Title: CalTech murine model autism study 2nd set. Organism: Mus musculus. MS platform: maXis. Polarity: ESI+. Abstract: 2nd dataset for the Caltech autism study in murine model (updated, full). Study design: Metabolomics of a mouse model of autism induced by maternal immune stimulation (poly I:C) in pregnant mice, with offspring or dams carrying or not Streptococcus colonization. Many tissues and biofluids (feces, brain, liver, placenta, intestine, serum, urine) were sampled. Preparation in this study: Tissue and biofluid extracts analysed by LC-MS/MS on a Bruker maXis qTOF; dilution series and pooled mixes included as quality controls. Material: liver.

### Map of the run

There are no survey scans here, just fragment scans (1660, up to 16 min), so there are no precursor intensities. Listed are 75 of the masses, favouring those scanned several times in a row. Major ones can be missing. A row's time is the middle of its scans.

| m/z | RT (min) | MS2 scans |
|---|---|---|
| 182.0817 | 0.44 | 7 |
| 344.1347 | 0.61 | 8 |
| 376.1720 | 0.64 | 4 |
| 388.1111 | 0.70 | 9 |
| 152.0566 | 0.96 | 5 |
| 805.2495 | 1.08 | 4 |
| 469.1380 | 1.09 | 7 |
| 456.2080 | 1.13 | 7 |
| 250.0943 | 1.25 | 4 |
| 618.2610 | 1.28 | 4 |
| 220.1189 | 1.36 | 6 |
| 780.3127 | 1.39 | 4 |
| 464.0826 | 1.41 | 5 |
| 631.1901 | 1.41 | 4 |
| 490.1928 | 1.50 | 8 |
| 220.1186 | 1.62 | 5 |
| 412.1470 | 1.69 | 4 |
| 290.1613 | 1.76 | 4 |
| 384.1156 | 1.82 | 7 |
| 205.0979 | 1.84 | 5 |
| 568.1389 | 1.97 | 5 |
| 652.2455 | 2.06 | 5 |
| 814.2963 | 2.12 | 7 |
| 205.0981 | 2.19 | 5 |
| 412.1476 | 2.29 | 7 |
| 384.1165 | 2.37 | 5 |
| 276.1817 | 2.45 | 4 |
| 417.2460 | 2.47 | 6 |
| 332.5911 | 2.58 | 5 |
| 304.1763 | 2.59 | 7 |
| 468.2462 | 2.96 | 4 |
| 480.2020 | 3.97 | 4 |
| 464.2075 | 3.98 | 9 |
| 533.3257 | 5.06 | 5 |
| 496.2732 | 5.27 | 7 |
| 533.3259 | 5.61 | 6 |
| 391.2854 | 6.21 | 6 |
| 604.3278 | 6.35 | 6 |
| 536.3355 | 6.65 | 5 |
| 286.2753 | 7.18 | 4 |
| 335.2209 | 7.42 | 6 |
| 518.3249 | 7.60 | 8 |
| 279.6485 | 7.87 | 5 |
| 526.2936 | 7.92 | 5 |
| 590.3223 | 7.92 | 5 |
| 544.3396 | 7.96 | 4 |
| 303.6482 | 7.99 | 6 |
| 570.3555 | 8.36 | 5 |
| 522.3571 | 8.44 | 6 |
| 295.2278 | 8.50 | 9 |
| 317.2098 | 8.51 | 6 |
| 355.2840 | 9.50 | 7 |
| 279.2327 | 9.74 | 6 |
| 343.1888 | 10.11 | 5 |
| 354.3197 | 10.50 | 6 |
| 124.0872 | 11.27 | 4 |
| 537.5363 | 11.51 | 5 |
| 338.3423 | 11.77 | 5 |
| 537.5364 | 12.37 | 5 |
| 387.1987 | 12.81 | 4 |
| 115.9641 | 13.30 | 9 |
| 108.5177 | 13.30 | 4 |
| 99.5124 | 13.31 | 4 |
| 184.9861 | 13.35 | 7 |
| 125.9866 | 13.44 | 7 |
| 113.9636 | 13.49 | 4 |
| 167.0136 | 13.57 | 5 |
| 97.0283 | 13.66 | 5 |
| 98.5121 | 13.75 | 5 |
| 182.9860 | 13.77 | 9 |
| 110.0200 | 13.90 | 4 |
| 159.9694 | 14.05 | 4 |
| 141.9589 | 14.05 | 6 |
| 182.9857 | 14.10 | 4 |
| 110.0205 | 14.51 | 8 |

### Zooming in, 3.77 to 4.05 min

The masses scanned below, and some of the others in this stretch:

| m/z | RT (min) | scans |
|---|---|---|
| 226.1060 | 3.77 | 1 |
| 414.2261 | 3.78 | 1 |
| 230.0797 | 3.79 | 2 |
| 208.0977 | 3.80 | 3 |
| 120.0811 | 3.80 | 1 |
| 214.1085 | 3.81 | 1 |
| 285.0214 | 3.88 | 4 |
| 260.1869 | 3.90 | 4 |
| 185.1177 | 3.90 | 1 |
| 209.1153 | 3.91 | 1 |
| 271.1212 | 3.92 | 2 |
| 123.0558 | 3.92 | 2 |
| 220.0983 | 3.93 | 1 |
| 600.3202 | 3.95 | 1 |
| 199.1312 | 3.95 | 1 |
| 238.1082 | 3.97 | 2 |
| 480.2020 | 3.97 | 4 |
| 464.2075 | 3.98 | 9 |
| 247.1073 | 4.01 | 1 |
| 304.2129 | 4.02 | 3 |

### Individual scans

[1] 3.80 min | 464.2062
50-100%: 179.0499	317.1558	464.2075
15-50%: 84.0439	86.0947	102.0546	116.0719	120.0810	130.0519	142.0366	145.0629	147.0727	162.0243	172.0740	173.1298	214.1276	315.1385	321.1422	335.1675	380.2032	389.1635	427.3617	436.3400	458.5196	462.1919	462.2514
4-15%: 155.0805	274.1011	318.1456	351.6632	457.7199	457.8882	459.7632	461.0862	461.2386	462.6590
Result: C19H34N3O8S+; most likely C19H33N3O8S as [M+H]+. No structure assigned. Class: Carboxylic acids and derivatives. This scan alone may not settle the call.
Ranked candidates for C19H33N3O8S [M+H]+:
  GSHNA, CCCCCC1OC(O)CC1SCC(NC(=O)CCC(N)C(=O)O)C(=O)NCC(=O)O (0.29)
  4-hydroxynonenal glutathione, CCCCCC(O)C(CC=O)SCC(NC(=O)CCC(N)C(=O)O)C(=O)NCC(=O)O (0.19)
  other (0.52)

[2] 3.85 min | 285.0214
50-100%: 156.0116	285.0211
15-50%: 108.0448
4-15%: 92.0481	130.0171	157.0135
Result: Sulfachloropyridazine, Nc1ccc(S(=O)(=O)Nc2ccc(Cl)nn2)cc1 or a close isomer (C10H9ClN4O2S, [M+H]+). Class: Benzene and substituted derivatives.
Ranked candidates for C10H9ClN4O2S [M+H]+:
  Sulfachloropyridazine, Nc1ccc(S(=O)(=O)Nc2ccc(Cl)nn2)cc1 (0.44)
  Sulfaclozine, Nc1ccc(S(=O)(=O)Nc2cncc(Cl)n2)cc1 (0.04)
  other (0.52)

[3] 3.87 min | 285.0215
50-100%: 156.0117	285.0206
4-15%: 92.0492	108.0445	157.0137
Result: Fragment formulas: 156.0117 C6H6NO2S+, 108.0445 C6H6NO+, 92.0492 C6H6N+. Sulfachloropyridazine, Nc1ccc(S(=O)(=O)Nc2ccc(Cl)nn2)cc1 or a close isomer (C10H9ClN4O2S, [M+H]+). Class: Benzene and substituted derivatives.
Ranked candidates for C10H9ClN4O2S [M+H]+:
  Sulfachloropyridazine, Nc1ccc(S(=O)(=O)Nc2ccc(Cl)nn2)cc1 (0.46)
  Sulfaclozine, Nc1ccc(S(=O)(=O)Nc2cncc(Cl)n2)cc1 (0.04)
  other (0.50)

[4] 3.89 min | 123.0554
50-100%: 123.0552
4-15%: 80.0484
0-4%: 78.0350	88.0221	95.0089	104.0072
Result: Tentative composition C6H7N2O+. This scan alone may not settle the call.

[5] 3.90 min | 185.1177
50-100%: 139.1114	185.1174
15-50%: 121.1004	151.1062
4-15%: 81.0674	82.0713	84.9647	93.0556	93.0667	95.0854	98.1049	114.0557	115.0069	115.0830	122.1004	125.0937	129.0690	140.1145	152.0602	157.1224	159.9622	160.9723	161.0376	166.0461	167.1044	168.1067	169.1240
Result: Fragments: 139.1114 C9H15O+, 121.1004 C9H13+. C10H17O3+; most likely C10H16O3 as [M+H]+. No structure assigned.

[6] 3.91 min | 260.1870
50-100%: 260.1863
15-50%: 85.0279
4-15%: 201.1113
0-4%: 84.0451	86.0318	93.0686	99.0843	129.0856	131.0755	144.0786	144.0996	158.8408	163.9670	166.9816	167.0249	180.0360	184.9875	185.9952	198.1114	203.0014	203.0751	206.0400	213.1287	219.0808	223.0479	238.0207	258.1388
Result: The ion is C13H26NO4+. Class: Fatty Acyls.

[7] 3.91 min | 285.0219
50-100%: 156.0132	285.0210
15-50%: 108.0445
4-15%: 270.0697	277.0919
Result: The ion is C10H10ClN4O2S+.

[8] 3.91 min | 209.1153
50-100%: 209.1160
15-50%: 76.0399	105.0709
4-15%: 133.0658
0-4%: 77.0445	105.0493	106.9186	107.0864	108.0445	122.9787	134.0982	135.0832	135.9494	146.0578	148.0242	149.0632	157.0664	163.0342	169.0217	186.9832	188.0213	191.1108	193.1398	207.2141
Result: Fragments with one fitting formula: 76.0399 C2H6NO2+.

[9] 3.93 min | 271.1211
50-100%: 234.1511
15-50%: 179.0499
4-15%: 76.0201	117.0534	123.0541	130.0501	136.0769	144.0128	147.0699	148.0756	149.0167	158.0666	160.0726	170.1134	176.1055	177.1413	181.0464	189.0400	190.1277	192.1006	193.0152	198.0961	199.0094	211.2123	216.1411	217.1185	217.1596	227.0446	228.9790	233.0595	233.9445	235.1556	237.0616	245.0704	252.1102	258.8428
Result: Fragments with one fitting formula: 136.0769 C8H10NO+.

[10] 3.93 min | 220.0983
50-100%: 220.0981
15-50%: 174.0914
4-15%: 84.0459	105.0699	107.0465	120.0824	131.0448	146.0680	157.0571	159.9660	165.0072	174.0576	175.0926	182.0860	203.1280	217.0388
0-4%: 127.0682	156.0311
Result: Tentative composition C12H14NO3+.

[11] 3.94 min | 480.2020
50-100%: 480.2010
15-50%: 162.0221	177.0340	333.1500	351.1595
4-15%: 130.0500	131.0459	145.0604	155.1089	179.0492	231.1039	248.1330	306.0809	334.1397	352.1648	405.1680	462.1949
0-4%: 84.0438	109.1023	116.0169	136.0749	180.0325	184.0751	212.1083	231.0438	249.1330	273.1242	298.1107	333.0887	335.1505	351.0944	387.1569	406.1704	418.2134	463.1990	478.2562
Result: Formula candidates: C19H34N3O9S+, score 0.12. Precursor loses H2O to 462.1949, C5H7NO3 to 351.1595. Fragments with one fitting formula: 145.0604 C5H9N2O3+, 130.0500 C5H8NO3+, 109.1023 C8H13+.

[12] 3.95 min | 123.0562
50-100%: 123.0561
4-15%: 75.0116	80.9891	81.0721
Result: Tentative composition C6H7N2O+. This scan alone may not settle the call.

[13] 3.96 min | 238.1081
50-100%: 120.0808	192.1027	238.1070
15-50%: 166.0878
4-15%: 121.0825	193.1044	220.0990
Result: Tentatively N-lactoyl-phenylalanine, CC(O)C(=O)NC(Cc1ccccc1)C(=O)O (C12H15NO4, [M+H]+). Class: Carboxylic acids and derivatives.
Ranked candidates for C12H15NO4 [M+H]+:
  N-lactoyl-phenylalanine, CC(O)C(=O)NC(Cc1ccccc1)C(=O)O (0.61)
  3-hydroxypropionyl phenylalanine, O=C(CCO)NC(Cc1ccccc1)C(=O)O (0.07)
  other (0.32)

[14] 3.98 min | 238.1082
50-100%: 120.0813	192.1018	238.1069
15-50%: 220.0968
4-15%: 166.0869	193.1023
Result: Fragments: 220.0968 C12H14NO3+, 192.1018 C11H14NO2+, 166.0869 C9H12NO2+, 120.0813 C8H10N+. Tentatively N-lactoyl-phenylalanine, CC(O)C(=O)NC(Cc1ccccc1)C(=O)O (C12H15NO4, [M+H]+). Class: Carboxylic acids and derivatives.
Ranked candidates for C12H15NO4 [M+H]+:
  N-lactoyl-phenylalanine, CC(O)C(=O)NC(Cc1ccccc1)C(=O)O (0.61)
  3-hydroxypropionyl phenylalanine, O=C(CCO)NC(Cc1ccccc1)C(=O)O (0.07)
  other (0.32)

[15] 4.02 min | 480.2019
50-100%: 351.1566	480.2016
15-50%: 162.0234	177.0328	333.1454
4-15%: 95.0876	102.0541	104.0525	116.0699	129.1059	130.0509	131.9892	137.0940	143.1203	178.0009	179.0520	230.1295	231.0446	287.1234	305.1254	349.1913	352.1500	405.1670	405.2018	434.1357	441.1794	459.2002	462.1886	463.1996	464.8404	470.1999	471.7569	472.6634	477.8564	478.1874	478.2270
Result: Formula candidates: C19H34N3O9S+, score 0.11. Fragments with one fitting formula: 130.0509 C5H8NO3+, 116.0699 C5H10NO2+, 102.0541 C4H8NO2+.

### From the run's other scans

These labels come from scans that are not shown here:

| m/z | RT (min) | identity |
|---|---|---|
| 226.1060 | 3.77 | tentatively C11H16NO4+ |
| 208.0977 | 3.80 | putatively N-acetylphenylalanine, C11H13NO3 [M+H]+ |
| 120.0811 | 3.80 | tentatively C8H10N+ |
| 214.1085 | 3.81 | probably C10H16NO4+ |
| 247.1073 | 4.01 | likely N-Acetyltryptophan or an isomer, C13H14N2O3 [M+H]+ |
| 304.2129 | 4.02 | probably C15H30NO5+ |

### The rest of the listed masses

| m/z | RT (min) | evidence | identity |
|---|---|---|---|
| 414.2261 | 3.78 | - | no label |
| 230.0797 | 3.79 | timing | probably [M+Na]+ of the molecule that gives 208.0977 (putatively N-acetylphenylalanine) |
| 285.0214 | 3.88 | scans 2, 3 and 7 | Sulfachloropyridazine or an isomer, C10H9ClN4O2S [M+H]+, often an added standard |
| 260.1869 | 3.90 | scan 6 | C13H26NO4+ |
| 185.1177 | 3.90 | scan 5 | probably C10H16O3 [M+H]+ |
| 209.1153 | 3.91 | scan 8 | no label |
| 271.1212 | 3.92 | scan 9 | no label |
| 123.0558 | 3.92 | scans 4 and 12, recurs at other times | tentatively C6H7N2O+ (perhaps background, or a peak's tail) |
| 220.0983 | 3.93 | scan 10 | tentatively C12H14NO3+ |
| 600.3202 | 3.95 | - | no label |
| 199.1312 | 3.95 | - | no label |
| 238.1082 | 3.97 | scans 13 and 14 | tentatively N-lactoyl-phenylalanine, C12H15NO4 [M+H]+ |
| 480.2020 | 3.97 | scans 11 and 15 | no label |
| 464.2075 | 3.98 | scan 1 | probably C19H33N3O8S [M+H]+ |

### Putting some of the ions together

- At 3.80 min, 2 masses probably come from one molecule, putatively N-acetylphenylalanine (C11H13NO3): 208.0977 [M+H]+ and 230.0797 [M+Na]+.